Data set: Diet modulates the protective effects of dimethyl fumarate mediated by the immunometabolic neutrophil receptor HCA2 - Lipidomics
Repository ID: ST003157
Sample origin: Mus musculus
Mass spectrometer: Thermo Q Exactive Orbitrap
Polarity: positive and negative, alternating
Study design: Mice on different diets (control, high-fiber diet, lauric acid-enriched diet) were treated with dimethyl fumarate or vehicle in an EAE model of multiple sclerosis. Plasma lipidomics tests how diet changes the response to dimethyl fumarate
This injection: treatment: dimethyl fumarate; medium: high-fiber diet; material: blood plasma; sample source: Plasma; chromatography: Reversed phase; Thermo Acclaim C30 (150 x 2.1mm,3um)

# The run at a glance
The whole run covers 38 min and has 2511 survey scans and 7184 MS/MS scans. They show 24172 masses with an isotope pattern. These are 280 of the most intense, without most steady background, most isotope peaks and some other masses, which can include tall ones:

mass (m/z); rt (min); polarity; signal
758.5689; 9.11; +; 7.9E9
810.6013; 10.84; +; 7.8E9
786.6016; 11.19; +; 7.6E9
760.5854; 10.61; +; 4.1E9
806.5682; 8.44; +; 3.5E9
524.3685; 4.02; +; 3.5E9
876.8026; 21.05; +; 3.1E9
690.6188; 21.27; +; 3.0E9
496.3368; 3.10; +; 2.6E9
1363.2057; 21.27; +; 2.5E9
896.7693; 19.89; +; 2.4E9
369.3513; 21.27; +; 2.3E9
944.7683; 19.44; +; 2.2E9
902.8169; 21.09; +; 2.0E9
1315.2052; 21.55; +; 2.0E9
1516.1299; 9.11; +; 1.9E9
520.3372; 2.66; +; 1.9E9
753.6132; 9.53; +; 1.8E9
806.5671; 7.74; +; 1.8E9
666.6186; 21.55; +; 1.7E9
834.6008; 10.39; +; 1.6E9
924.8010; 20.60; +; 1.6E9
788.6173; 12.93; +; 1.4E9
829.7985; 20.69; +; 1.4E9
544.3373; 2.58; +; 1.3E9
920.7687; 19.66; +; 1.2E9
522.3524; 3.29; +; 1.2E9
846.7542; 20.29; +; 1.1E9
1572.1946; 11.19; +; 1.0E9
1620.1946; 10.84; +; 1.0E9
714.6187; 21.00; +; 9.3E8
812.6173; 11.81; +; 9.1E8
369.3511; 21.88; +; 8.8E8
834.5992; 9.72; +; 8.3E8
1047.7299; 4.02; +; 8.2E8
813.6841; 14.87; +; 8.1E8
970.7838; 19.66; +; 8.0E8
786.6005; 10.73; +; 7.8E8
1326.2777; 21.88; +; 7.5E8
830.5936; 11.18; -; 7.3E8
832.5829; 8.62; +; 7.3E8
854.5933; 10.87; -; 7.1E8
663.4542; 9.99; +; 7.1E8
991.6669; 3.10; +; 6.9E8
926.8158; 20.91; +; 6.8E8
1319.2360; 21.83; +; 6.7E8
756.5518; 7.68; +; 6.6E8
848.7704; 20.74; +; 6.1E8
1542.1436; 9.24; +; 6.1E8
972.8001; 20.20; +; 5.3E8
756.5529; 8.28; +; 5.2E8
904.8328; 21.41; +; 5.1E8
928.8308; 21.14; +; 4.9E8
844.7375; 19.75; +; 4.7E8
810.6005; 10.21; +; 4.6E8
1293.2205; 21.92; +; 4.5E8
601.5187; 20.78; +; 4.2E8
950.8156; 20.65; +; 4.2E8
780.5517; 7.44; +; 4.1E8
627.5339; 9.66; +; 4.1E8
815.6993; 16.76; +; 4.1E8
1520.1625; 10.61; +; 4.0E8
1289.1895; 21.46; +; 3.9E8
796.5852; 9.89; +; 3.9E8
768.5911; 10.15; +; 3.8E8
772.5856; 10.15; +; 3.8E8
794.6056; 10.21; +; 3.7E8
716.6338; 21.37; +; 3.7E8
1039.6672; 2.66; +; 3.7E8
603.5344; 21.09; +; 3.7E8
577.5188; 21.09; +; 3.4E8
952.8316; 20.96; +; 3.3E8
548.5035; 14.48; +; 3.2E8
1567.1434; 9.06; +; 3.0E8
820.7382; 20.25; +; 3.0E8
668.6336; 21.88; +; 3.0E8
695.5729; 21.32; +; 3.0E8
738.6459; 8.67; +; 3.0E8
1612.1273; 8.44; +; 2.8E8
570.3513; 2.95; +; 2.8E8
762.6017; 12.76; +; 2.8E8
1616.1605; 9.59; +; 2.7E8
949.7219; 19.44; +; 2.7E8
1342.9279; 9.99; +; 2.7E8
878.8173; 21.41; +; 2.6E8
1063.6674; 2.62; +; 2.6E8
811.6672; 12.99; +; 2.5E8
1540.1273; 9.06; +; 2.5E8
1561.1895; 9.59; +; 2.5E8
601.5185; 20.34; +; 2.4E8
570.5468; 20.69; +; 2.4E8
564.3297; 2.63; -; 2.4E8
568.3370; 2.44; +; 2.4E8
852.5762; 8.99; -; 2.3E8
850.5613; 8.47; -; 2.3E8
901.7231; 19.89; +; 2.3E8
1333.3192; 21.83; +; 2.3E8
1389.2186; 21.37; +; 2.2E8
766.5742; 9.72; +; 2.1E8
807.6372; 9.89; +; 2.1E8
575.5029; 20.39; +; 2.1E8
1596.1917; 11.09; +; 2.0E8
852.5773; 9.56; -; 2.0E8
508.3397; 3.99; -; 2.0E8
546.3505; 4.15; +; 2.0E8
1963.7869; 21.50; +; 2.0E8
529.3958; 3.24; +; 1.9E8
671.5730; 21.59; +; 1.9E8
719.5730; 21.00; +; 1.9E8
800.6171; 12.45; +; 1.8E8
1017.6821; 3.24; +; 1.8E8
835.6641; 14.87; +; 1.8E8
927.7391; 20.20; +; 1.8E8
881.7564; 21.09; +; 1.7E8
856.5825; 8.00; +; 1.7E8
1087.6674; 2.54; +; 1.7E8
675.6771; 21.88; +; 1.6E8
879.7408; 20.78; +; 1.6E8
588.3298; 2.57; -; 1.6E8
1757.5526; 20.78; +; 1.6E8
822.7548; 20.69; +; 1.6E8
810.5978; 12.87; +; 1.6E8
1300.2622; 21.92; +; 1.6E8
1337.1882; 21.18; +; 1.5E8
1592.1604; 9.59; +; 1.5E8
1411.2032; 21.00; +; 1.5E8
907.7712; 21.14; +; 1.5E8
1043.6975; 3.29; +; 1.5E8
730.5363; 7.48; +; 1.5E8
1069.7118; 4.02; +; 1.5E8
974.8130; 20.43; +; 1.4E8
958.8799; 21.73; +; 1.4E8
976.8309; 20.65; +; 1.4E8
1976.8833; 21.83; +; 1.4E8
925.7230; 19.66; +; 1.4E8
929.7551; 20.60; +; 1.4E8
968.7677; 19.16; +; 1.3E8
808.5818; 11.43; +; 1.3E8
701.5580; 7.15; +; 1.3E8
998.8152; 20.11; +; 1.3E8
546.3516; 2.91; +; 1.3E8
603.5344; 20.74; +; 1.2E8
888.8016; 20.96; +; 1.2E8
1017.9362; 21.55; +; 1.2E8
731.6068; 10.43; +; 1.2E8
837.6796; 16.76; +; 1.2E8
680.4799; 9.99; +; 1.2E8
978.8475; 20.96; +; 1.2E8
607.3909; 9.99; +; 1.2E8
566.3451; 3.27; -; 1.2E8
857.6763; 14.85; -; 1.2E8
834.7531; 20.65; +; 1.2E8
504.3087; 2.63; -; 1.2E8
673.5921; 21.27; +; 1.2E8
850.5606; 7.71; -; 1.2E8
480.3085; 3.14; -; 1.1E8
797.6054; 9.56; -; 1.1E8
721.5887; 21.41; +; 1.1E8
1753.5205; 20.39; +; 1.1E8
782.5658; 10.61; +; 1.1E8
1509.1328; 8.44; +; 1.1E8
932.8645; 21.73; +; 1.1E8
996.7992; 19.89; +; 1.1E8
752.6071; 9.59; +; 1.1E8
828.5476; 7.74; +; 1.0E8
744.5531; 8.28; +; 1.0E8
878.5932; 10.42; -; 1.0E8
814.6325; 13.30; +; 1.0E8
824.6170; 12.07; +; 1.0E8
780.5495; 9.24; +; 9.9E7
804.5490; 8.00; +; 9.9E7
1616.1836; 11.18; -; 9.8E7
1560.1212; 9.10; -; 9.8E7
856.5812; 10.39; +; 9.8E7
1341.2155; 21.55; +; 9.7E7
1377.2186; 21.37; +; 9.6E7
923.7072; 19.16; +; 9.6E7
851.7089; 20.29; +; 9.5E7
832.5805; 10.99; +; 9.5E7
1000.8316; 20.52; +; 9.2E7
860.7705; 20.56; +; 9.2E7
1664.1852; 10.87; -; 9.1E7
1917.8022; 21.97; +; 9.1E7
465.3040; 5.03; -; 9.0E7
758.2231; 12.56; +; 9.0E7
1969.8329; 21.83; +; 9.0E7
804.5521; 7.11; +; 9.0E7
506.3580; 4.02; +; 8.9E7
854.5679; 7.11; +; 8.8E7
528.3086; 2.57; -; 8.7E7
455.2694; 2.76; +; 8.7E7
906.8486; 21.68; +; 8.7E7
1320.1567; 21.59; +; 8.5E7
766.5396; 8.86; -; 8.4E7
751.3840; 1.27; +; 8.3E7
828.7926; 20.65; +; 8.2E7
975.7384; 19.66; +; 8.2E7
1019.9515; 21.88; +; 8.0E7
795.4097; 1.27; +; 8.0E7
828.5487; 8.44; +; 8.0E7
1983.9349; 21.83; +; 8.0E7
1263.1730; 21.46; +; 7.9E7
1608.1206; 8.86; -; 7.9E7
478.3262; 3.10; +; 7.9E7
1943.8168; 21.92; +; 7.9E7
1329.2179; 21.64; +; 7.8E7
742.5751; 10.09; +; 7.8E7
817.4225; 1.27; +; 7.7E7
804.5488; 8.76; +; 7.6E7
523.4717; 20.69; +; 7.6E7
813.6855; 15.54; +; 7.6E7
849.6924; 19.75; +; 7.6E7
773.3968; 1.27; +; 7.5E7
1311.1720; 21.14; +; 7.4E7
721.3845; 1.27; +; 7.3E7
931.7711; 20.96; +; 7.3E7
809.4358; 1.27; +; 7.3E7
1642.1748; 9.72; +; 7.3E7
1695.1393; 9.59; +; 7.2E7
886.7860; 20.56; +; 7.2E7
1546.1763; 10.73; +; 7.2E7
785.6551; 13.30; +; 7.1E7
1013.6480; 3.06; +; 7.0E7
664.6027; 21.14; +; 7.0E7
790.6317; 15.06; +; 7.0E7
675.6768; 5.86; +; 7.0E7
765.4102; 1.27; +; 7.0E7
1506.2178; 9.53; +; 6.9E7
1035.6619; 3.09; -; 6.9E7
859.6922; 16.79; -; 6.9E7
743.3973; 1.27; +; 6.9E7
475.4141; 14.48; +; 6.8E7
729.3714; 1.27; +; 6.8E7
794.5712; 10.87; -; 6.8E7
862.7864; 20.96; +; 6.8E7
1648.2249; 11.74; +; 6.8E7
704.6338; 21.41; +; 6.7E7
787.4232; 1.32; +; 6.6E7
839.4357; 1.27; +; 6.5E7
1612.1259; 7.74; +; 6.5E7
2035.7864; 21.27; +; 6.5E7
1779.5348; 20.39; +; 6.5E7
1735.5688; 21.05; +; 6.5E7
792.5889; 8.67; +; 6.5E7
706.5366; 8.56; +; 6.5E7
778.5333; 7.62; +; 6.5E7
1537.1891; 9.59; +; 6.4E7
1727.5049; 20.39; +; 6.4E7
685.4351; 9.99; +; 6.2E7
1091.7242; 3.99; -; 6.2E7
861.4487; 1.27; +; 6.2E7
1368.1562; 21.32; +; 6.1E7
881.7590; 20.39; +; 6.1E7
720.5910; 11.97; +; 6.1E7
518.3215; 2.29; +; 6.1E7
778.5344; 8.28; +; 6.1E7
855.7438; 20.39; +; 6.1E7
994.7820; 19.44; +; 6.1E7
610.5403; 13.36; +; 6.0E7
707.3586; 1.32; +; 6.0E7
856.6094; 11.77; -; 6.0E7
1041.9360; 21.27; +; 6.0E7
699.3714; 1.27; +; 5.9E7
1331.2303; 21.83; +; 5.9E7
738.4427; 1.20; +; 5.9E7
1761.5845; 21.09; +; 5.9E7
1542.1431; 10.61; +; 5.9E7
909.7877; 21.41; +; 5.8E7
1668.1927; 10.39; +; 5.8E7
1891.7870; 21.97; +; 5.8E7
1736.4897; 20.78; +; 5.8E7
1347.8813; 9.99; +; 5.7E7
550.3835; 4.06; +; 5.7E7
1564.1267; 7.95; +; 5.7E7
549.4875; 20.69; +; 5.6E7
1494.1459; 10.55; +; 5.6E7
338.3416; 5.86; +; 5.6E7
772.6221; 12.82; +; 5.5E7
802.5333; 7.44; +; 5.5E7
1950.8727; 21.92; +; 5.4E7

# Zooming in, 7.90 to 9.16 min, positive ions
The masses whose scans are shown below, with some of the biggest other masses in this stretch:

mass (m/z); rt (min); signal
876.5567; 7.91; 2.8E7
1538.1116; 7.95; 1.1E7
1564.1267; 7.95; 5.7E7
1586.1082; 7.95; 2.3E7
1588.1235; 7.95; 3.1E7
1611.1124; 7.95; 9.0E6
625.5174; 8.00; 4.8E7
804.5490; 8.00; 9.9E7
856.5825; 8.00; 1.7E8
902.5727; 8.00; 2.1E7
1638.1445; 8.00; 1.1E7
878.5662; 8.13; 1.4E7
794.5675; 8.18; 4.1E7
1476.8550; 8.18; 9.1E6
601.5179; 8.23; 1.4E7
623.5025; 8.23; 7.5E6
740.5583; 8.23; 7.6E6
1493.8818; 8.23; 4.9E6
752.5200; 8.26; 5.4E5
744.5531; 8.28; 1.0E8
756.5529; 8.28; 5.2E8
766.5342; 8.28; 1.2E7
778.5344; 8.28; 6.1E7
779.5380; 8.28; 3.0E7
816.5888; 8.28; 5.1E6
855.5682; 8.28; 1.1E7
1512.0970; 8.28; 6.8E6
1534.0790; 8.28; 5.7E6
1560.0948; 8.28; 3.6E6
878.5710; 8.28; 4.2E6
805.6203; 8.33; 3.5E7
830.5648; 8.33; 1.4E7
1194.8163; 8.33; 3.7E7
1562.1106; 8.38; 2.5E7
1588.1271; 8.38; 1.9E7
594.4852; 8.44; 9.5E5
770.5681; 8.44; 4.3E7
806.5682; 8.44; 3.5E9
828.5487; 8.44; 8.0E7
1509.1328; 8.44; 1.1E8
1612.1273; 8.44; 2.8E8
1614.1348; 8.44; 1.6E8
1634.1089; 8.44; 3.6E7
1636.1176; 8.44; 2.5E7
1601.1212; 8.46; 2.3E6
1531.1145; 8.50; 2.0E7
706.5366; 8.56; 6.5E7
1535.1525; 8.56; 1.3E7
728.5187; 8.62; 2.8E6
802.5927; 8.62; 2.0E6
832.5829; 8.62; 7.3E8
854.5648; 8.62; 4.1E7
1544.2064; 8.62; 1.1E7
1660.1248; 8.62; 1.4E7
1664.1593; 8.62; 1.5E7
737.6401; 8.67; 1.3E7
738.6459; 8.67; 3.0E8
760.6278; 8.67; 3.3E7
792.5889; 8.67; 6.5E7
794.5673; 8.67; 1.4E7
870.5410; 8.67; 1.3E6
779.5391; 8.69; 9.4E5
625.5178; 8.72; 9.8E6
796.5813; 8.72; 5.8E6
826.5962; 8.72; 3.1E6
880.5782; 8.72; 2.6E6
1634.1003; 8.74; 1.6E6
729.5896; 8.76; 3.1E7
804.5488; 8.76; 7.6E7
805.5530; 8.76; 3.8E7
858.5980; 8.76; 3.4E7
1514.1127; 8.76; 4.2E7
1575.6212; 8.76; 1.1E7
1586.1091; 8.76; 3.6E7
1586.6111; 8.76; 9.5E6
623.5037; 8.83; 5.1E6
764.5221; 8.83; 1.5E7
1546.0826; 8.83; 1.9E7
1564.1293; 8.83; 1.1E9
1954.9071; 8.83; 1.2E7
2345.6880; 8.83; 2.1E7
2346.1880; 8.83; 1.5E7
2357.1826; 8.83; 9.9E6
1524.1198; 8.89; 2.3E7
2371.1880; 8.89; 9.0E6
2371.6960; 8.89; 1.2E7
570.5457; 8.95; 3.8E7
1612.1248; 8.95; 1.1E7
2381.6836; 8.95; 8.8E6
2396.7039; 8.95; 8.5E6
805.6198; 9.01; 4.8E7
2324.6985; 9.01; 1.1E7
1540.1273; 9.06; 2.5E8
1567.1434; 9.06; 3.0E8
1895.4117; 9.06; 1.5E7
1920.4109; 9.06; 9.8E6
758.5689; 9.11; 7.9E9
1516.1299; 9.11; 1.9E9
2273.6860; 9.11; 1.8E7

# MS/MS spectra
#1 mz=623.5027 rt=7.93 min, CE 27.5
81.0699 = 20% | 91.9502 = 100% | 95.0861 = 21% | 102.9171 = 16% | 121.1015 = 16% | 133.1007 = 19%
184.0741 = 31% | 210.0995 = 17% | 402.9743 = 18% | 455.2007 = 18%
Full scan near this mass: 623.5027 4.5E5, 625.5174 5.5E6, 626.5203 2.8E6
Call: Low-mass fragments fit 121.1015 C9H13+, 95.0861 C7H11+, 81.0699 C6H9+.

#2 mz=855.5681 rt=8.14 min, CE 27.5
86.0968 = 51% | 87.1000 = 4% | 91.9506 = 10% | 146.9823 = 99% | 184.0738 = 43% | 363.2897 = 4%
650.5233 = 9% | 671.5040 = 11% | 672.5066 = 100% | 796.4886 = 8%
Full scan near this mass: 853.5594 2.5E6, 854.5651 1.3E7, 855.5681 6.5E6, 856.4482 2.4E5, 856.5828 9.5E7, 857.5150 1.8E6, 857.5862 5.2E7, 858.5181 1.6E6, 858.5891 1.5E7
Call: Tentatively the lipid PC 40:7 (C48H82NO8P, [M+Na]+). The selected precursor is its M+1 isotope peak.

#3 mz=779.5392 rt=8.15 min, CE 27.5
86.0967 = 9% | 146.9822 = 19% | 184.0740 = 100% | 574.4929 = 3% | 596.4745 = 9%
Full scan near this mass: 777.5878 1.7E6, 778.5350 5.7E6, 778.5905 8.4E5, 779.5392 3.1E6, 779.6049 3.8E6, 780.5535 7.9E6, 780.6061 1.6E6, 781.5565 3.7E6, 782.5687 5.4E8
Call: Composition C42H78NNaO8P+; not identified further. Likely class: Glycerophospholipids. The selected precursor is its M+1 isotope peak. The spectrum may be mixed.

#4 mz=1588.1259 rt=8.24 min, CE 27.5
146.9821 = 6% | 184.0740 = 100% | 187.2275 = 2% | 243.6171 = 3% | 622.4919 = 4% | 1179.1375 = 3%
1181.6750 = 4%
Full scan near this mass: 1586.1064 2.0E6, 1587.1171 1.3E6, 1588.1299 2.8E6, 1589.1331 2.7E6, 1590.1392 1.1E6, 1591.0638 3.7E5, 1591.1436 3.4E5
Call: Ion formula probably C90H161N2O16P2+.
Peaks: 184.0740 = C5H15NO4P+

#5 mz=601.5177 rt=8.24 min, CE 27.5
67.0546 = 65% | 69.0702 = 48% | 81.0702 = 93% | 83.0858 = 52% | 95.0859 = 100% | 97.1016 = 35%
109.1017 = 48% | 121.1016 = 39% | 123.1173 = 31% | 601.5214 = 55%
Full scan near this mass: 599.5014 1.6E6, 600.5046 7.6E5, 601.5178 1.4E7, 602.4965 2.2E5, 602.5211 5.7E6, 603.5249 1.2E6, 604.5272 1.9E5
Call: Ion C39H69O4+, likely [M+H-H2O]+ of C39H70O5; structure open.
Peaks: 601.5214 = precursor | 123.1173 = C9H15+ | 121.1016 = C9H13+ | 109.1017 = C8H13+ | 97.1016 = C7H13+ | 95.0859 = C7H11+ | 83.0858 = C6H11+ | 81.0702 = C6H9+ | 69.0702 = C5H9+ | 67.0546 = C5H7+

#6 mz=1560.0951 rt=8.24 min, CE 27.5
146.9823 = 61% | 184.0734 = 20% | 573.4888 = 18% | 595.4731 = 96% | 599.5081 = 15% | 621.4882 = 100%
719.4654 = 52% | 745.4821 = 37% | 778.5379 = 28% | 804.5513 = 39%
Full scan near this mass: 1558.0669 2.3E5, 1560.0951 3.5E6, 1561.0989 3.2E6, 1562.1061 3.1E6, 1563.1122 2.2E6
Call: Ion formula probably C88H157N2O16P2+. This ion alone may not settle the call. Some main peaks are unassigned, so the spectrum may be mixed.

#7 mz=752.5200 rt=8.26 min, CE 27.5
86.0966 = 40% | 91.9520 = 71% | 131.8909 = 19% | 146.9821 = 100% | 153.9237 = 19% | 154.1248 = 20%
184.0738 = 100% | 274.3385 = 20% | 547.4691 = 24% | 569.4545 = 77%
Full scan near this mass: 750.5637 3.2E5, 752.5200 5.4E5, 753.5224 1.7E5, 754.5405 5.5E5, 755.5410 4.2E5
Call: Composition C40H76NNaO8P+; not identified further. Likely class: Glycerophospholipids.
Peaks: 146.9821 = C2H5NaO4P+ | 86.0966 = C5H12N+

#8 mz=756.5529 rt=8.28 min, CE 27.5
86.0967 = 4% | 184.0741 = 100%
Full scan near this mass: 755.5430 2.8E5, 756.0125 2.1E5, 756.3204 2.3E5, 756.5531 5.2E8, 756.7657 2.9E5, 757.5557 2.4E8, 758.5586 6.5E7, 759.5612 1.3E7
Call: Ion C42H79NO8P+, likely [M+H]+ of C42H78NO8P; structure open. Likely class: Glycerophospholipids.
Peaks: 184.0741 = C5H15NO4P+

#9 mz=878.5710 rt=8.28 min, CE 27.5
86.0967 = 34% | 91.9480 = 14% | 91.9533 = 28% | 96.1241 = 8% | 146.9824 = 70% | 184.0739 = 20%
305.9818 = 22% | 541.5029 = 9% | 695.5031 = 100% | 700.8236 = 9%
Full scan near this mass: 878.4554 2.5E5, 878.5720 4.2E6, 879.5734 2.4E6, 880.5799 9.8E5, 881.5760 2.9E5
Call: Ion C50H82NNaO8P+, likely [M+Na]+ of C50H82NO8P; structure open. Likely class: Glycerophospholipids.
Peaks: 541.5029 = C37H65O2+ | 146.9824 = C2H5NaO4P+ | 86.0967 = C5H12N+

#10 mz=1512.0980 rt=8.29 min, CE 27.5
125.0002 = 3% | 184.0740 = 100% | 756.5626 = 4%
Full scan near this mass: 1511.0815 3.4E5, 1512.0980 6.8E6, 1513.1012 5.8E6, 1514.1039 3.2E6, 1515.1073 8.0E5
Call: Comes out with scan 8, and the two masses fit one molecule, C42H78NO8P, as [M+H]+ there and [2M+H]+ here. [2M+H]+ of C42H78NO8P; a weak lead is PE-NMe(16:0/20:3(8Z,11Z,14Z)), CCCCCC=CCC=CCC=CCCCCCCC(=O)OC(COC(=O)CCCCCCCCCCCCCCC)COP(=O)(O)OCCNC or something close to it. Likely class: Glycerophospholipids. This ion alone may not settle the call.
Peaks: 184.0740 = C5H15NO4P+

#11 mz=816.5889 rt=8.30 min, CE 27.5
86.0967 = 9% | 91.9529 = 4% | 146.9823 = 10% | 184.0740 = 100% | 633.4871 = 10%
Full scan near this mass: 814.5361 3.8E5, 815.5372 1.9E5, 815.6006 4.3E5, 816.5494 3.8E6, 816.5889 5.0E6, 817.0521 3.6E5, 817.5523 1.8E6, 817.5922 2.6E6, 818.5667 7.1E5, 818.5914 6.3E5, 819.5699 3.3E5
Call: Ion formula probably C46H84NNaO7P+. Likely class: Glycerophospholipids.
Peaks: 146.9823 = C2H5NaO4P+ | 86.0967 = C5H12N+

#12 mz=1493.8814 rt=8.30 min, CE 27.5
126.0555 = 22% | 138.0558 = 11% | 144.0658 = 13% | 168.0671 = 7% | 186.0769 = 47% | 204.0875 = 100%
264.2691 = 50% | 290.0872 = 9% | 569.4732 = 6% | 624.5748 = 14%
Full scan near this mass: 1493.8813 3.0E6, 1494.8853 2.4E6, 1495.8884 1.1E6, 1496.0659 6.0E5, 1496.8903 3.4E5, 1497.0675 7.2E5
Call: Ion C73H129N4O27+, likely [M+NH4]+ of C73H125N3O27; structure open.
Peaks: 290.0872 = C11H16NO8+ | 264.2691 = C18H34N+ | 204.0875 = C8H14NO5+ | 186.0769 = C8H12NO4+ | 168.0671 = C8H10NO3+ | 144.0658 = C6H10NO3+ | 138.0558 = C7H8NO2+ | 126.0555 = C6H8NO2+

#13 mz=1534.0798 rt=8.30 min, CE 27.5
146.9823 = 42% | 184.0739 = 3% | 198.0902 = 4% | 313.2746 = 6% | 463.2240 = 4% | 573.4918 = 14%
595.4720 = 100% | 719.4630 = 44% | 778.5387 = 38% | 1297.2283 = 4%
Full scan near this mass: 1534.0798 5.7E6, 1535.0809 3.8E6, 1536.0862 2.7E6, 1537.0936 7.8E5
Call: Appears at about the same time as scan 10, and together they fit one molecule, C42H78NO8P, as [2M+H]+ there and [2M+Na]+ here. The ion is then C84H156N2NaO16P2+.

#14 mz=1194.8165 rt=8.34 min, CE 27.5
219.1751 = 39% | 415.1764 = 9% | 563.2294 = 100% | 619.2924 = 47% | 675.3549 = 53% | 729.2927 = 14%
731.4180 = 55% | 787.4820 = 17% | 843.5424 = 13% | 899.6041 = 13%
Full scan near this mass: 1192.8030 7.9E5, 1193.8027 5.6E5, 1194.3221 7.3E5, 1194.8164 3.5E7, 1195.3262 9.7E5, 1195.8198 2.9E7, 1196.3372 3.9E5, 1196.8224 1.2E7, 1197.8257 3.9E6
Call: Ion formula probably C73H112NO12+.
Peaks: 899.6041 = C56H83O9+ | 843.5424 = C52H75O9+ | 787.4820 = C48H67O9+ | 731.4180 = C44H59O9+ | 729.2927 = C41H45O12+ | 675.3549 = C40H51O9+ | 415.1764 = C23H27O7+ | 219.1751 = C15H23O+

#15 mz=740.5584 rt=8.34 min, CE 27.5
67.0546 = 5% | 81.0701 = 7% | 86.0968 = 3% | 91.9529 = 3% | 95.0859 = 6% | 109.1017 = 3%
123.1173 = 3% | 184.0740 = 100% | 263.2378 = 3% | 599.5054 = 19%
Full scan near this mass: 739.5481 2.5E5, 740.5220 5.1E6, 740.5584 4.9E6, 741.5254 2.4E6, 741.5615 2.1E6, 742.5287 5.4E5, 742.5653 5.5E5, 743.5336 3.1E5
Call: Ion C42H79NO7P+, likely [M+H]+ of C42H78NO7P; structure open. Likely class: Glycerophospholipids.
Peaks: 599.5054 = C39H67O4+ | 184.0740 = C5H15NO4P+ | 95.0859 = C7H11+ | 81.0701 = C6H9+ | 67.0546 = C5H7+

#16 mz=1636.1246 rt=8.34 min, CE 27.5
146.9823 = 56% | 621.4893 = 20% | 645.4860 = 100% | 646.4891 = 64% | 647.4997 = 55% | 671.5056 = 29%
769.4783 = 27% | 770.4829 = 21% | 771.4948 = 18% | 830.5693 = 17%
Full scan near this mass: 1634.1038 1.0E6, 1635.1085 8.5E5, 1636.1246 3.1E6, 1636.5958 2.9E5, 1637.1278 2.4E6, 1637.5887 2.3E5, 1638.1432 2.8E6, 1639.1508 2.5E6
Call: Ion formula probably C94H161N2O16P2+. This ion alone may not settle the call. Some main peaks are unassigned, so the spectrum may be mixed.

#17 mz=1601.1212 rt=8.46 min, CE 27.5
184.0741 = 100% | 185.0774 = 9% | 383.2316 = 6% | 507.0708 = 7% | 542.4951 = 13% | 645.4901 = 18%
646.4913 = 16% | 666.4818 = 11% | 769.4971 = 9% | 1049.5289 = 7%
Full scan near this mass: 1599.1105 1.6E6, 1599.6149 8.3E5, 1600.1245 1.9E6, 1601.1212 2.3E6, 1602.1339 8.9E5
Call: Ion formula probably C90H160N3O16P2+.
Peaks: 184.0741 = C5H15NO4P+

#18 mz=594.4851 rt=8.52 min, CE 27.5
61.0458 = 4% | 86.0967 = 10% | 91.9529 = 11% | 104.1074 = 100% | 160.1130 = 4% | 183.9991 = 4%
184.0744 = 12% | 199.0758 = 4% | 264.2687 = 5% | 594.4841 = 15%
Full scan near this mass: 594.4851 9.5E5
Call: Tentatively the lipid LPC O-24:0 (C32H68NO6P, [M+H]+).
Peaks: 594.4841 = precursor | 264.2687 = C18H34N+ | 184.0744 = C5H15NO4P+ | 160.1130 = C11H14N+ | 104.1074 = C5H14NO+ | 86.0967 = C5H12N+

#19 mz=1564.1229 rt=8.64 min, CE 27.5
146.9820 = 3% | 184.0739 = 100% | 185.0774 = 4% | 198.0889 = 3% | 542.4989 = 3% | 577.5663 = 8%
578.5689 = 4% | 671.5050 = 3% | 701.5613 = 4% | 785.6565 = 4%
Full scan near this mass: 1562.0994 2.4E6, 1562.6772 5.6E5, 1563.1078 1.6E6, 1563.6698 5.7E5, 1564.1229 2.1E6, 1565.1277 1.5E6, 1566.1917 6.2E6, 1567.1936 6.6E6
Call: Probably PC 36:4, C44H80NO8P, as [2M+H]+. This ion alone may not settle the call.
Peaks: 184.0739 = C5H15NO4P+

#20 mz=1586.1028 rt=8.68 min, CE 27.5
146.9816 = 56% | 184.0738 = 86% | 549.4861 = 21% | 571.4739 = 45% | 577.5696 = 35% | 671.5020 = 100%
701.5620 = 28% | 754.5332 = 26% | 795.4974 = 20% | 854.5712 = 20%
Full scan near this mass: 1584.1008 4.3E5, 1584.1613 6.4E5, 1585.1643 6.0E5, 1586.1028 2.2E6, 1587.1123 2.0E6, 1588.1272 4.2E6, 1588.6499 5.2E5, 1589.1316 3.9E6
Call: Appears at about the same time as scan 19, and together they fit one molecule, C44H80NO8P, as [2M+H]+ there and [2M+Na]+ here. The ion is then C88H160N2NaO16P2+.

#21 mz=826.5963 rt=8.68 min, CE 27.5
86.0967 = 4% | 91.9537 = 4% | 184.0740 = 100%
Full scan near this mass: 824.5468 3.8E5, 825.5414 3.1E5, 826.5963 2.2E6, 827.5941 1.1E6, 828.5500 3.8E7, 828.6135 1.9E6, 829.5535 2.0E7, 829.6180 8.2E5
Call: Tentatively the lipid PC 38:4;O (C46H84NO9P, [M+H]+). A better scan would help confirm this.
Peaks: 184.0740 = C5H15NO4P+ | 86.0967 = C5H12N+

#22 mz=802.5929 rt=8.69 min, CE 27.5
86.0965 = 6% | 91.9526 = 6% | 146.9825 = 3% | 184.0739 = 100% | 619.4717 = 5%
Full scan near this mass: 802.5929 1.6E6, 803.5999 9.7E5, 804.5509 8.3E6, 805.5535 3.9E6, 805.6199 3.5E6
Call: Probably PC 36:2;O, C44H84NO9P, as [M+H]+. A better scan would help confirm this.
Peaks: 619.4717 = C34H68O7P+ (C10H17NO2 lost) | 184.0739 = C5H15NO4P+ | 86.0965 = C5H12N+

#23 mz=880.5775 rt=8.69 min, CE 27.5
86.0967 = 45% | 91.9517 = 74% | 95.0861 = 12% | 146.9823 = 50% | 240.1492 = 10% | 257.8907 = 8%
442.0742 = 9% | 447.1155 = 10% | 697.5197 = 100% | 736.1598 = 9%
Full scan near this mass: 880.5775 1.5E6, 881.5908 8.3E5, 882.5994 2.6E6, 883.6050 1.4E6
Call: Probably PC 42:8, C50H84NO8P, as [M+Na]+. This ion alone may not settle the call.
Peaks: 146.9823 = C2H5NaO4P+ | 95.0861 = C7H11+ | 86.0967 = C5H12N+

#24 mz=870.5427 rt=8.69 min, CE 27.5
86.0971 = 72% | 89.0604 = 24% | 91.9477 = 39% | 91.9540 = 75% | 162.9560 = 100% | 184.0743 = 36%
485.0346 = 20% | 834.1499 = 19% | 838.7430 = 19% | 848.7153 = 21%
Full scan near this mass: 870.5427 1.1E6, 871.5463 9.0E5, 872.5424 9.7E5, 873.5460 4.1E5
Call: Probably PC 40:7, C48H82NO8P, as [M+K]+. This ion alone may not settle the call.
Peaks: 162.9560 = C2H5KO4P+ | 86.0971 = C5H12N+

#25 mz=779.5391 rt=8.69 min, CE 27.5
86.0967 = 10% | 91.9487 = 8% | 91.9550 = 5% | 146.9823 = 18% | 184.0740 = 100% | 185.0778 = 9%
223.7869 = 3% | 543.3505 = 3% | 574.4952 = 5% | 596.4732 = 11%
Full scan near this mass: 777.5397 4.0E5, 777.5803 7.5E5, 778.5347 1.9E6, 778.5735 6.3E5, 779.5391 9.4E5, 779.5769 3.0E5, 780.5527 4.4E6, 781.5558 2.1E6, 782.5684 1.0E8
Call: Composition C42H78NNaO8P+; not identified further. Likely class: Glycerophospholipids. The selected precursor is its M+1 isotope peak.

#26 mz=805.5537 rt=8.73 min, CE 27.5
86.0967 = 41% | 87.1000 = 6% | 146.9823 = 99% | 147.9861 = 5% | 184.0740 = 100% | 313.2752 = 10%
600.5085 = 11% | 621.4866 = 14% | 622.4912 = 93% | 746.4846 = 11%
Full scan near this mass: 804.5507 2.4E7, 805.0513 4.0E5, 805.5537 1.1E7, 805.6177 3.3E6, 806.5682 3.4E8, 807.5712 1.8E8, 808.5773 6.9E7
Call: Neutral losses: C3H9N to 746.4846. Low-mass fragments fit 86.0967 C5H12N+.

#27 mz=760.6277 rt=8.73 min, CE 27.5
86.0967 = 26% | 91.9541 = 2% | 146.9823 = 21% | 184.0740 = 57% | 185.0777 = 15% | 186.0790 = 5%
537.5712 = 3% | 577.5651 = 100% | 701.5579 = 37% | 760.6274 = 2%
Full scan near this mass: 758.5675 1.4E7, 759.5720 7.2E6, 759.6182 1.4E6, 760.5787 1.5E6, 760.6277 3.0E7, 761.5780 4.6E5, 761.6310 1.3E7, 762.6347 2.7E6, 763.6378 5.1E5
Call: Composition C43H87NO7P+; not identified further. A better scan would help confirm this.

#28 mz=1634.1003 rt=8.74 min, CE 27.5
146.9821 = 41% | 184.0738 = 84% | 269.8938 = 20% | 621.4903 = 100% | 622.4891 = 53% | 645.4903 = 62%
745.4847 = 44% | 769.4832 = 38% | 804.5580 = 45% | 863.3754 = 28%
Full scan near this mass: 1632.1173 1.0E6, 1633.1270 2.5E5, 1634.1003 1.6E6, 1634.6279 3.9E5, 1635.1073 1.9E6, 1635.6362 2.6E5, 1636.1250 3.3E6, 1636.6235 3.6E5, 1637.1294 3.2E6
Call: Ion formula probably C92H160N2NaO16P2+. This ion alone may not settle the call. Some main peaks are unassigned, so the spectrum may be mixed.

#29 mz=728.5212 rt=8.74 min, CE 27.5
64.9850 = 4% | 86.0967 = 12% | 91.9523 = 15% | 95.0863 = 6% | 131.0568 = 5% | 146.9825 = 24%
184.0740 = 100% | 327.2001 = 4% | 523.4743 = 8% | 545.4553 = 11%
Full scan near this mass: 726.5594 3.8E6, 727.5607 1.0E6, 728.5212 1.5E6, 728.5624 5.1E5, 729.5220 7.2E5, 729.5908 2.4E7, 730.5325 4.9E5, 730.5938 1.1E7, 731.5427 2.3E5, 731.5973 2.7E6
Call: Ion formula probably C38H76NNaO8P+. Likely class: Glycerophospholipids.
Peaks: 146.9825 = C2H5NaO4P+ | 95.0863 = C7H11+ | 86.0967 = C5H12N+

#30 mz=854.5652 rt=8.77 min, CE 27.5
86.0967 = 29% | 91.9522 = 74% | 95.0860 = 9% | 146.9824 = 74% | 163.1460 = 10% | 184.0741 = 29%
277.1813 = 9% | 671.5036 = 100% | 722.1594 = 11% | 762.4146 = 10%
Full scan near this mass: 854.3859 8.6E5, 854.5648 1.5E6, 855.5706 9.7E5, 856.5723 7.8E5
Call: Elutes with scan 24, and together they fit one molecule, C48H82NO8P, as [M+K]+ there and [M+Na]+ here. The ion is then C48H82NNaO8P+.
Peaks: 277.1813 = C17H25O3+ | 146.9824 = C2H5NaO4P+ | 95.0860 = C7H11+ | 86.0967 = C5H12N+

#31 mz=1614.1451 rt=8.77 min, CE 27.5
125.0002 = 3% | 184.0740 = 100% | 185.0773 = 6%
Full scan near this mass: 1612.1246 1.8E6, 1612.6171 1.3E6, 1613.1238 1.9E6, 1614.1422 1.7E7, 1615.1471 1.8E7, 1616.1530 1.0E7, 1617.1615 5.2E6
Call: Ion formula probably C90H164N2NaO16P2+.

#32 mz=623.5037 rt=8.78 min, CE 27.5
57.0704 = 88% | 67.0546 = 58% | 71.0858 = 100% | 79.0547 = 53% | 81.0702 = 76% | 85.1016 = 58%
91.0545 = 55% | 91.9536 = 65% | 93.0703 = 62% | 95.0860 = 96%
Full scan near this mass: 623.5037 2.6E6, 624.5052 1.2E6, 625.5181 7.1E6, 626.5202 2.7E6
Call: Ion formula probably C41H67O4+.
Peaks: 95.0860 = C7H11+ | 93.0703 = C7H9+ | 91.0545 = C7H7+ | 85.1016 = C6H13+ | 81.0702 = C6H9+ | 79.0547 = C6H7+ | 71.0858 = C5H11+ | 67.0546 = C5H7+ | 57.0704 = C4H9+

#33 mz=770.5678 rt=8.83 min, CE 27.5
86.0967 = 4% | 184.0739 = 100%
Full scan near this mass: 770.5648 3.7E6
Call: Ion formula probably C43H81NO8P+.
Peaks: 184.0739 = C5H15NO4P+

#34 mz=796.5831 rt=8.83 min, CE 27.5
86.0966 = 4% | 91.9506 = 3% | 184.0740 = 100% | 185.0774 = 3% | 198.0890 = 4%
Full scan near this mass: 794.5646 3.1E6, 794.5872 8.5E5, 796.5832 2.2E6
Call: Ion formula probably C45H83NO8P+. Likely class: Glycerophospholipids.
Peaks: 198.0890 = C6H17NO4P+ | 184.0740 = C5H15NO4P+ | 86.0966 = C5H12N+

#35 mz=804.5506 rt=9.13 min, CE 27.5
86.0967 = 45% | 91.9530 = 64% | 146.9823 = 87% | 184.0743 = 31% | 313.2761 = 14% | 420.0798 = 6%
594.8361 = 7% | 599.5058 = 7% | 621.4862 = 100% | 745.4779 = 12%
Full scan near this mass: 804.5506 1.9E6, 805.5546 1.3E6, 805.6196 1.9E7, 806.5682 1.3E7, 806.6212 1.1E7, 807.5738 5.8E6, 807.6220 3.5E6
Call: Ion C44H80NNaO8P+, likely [M+Na]+ of C44H80NO8P; structure open. Likely class: Glycerophospholipids.
Peaks: 745.4779 = C41H71NaO8P+ (C3H9N lost) | 313.2761 = C19H37O3+ | 146.9823 = C2H5NaO4P+ | 86.0967 = C5H12N+

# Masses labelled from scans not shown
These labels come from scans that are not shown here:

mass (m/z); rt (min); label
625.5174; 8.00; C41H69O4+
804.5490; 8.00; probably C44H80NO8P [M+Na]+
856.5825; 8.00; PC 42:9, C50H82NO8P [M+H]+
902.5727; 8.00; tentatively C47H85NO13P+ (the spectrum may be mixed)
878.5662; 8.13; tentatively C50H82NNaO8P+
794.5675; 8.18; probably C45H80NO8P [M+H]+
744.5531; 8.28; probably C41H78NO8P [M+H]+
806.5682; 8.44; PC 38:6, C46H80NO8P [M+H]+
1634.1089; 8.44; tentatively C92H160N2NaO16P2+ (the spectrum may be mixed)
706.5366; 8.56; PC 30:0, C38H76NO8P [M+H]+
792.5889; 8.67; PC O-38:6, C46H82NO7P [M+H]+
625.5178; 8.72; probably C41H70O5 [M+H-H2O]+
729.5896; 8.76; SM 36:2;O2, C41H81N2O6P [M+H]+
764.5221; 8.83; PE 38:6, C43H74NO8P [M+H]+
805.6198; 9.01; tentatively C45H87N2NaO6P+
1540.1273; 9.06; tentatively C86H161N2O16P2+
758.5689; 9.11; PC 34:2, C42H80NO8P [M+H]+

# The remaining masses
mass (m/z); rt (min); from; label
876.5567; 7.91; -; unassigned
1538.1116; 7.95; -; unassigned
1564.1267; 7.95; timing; probably [2M+H]+ of the molecule that gives 804.5490 (C44H80NO8P)
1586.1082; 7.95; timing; probably [2M+Na]+ of the molecule that gives 804.5490 (C44H80NO8P)
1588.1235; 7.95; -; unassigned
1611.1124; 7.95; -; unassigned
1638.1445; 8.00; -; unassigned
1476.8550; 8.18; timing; probably [M+H]+ of the molecule that gives 1493.8818 (C73H125N3O27)
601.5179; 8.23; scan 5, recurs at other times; probably C39H70O5 [M+H-H2O]+ (perhaps background, or a peak's tail)
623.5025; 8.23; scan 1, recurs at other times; unassigned (perhaps background, or a peak's tail)
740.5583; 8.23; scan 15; probably C42H78NO7P [M+H]+
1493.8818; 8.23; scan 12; probably C73H125N3O27 [M+NH4]+
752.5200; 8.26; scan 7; C40H76NNaO8P+
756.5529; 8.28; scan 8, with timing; probably [M+H]+ of the molecule that gives 1512.0970 (tentatively PE-NMe(16:0/20:3(8Z,11Z,14Z)) or an isomer)
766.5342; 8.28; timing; probably [M+Na]+ of the molecule that gives 744.5531 (C41H78NO8P)
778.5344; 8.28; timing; probably [M+Na]+ of the molecule that gives 1512.0970 (tentatively PE-NMe(16:0/20:3(8Z,11Z,14Z)) or an isomer)
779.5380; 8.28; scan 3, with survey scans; probably an isotope peak of 778.5344
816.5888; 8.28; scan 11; tentatively C46H84NNaO7P+
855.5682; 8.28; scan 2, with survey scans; probably an isotope peak of 854.5652
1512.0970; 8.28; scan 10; tentatively PE-NMe(16:0/20:3(8Z,11Z,14Z)) or an isomer, C42H78NO8P [2M+H]+
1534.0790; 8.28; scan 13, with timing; probably [2M+Na]+ of the molecule that gives 1512.0970 (tentatively PE-NMe(16:0/20:3(8Z,11Z,14Z)) or an isomer)
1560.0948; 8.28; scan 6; tentatively C88H157N2O16P2+ (the spectrum may be mixed)
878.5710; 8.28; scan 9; probably C50H82NO8P [M+Na]+
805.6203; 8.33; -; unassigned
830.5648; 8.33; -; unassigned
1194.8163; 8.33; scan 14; tentatively C73H112NO12+
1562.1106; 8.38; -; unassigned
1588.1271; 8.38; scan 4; tentatively C90H161N2O16P2+
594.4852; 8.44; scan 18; tentatively LPC O-24:0, C32H68NO6P [M+H]+
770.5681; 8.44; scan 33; tentatively C43H81NO8P+
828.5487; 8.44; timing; probably [M+Na]+ of the molecule that gives 806.5682 (PC 38:6)
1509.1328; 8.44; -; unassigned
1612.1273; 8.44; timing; probably [2M+H]+ of the molecule that gives 806.5682 (PC 38:6)
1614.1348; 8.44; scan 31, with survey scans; probably an isotope peak of 1612.1273, and not the ion that its scan alone suggests
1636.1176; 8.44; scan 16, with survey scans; probably an isotope peak of 1634.1089, and not the ion that its scan alone suggests
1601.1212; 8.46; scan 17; tentatively C90H160N3O16P2+
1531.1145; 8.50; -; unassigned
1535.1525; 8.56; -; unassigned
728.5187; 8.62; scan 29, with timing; probably [M+Na]+ of the molecule that gives 706.5366 (PC 30:0)
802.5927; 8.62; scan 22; likely PC 36:2;O, C44H84NO9P [M+H]+
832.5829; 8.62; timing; probably [M+H]+ of the molecule that gives 870.5410 (likely PC 40:7)
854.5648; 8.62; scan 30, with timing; probably [M+Na]+ of the molecule that gives 870.5410 (likely PC 40:7)
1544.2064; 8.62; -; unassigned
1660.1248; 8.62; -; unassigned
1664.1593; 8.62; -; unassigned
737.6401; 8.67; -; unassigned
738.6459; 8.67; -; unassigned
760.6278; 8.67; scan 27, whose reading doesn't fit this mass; unassigned
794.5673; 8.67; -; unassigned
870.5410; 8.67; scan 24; likely PC 40:7, C48H82NO8P [M+K]+
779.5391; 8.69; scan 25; perhaps an isotope peak of C42H78NNaO8P+
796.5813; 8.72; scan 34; tentatively C45H83NO8P+
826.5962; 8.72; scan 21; tentatively PC 38:4;O, C46H84NO9P [M+H]+
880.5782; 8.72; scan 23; likely PC 42:8, C50H84NO8P [M+Na]+
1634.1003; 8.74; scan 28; tentatively C92H160N2NaO16P2+ (the spectrum may be mixed)
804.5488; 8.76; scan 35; probably C44H80NO8P [M+Na]+
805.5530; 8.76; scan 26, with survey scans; probably an isotope peak of 804.5488
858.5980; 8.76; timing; probably [M+H]+ of the molecule that gives 880.5782 (likely PC 42:8)
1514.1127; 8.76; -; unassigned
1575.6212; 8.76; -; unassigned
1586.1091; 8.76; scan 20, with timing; probably [2M+Na]+ of the molecule that gives 1564.1293 (likely PC 36:4)
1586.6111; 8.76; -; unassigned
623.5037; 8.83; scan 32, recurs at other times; tentatively C41H67O4+ (perhaps background, or a peak's tail)
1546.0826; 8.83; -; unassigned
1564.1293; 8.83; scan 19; likely PC 36:4, C44H80NO8P [2M+H]+
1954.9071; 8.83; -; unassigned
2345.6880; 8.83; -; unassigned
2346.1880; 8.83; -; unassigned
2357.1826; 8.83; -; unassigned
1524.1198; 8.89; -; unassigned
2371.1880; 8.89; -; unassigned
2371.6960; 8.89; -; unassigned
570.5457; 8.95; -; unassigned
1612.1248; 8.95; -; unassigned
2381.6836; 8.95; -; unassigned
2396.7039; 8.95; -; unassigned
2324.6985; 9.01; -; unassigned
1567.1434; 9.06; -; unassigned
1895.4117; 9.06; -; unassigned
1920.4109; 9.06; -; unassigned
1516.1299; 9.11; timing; probably [2M+H]+ of the molecule that gives 758.5689 (PC 34:2)
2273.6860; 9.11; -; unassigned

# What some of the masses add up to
- At 8.00 min, 3 masses probably come from one molecule, C44H80NO8P: 804.5490 [M+Na]+, 1564.1267 [2M+H]+ and 1586.1082 [2M+Na]+.
- At 8.23 min, 2 masses probably come from one molecule, C73H125N3O27: 1493.8818 [M+NH4]+ and 1476.8550 [M+H]+.
- At 8.28 min, 4 masses probably come from one molecule, tentatively PE-NMe(16:0/20:3(8Z,11Z,14Z)) or an isomer (C42H78NO8P): 1512.0970 [2M+H]+, 756.5529 [M+H]+, 778.5344 [M+Na]+ and 1534.0790 [2M+Na]+.
- At 8.28 min, 2 masses probably come from one molecule, C41H78NO8P: 744.5531 [M+H]+ and 766.5342 [M+Na]+.
- At 8.44 min, 3 masses probably come from one molecule, PC 38:6 (C46H80NO8P): 806.5682 [M+H]+, 828.5487 [M+Na]+ and 1612.1273 [2M+H]+.
- At 8.56 min, 2 masses probably come from one molecule, PC 30:0 (C38H76NO8P): 706.5366 [M+H]+ and 728.5187 [M+Na]+.
- At 8.67 min, 3 masses probably come from one molecule, likely PC 40:7 (C48H82NO8P): 870.5410 [M+K]+, 832.5829 [M+H]+ and 854.5648 [M+Na]+.
- At 8.72 min, 2 masses probably come from one molecule, likely PC 42:8 (C50H84NO8P): 880.5782 [M+Na]+ and 858.5980 [M+H]+.
- At 8.83 min, 2 masses probably come from one molecule, likely PC 36:4 (C44H80NO8P): 1564.1293 [2M+H]+ and 1586.1091 [2M+Na]+.
- At 9.11 min, 2 masses probably come from one molecule, PC 34:2 (C42H80NO8P): 758.5689 [M+H]+ and 1516.1299 [2M+H]+.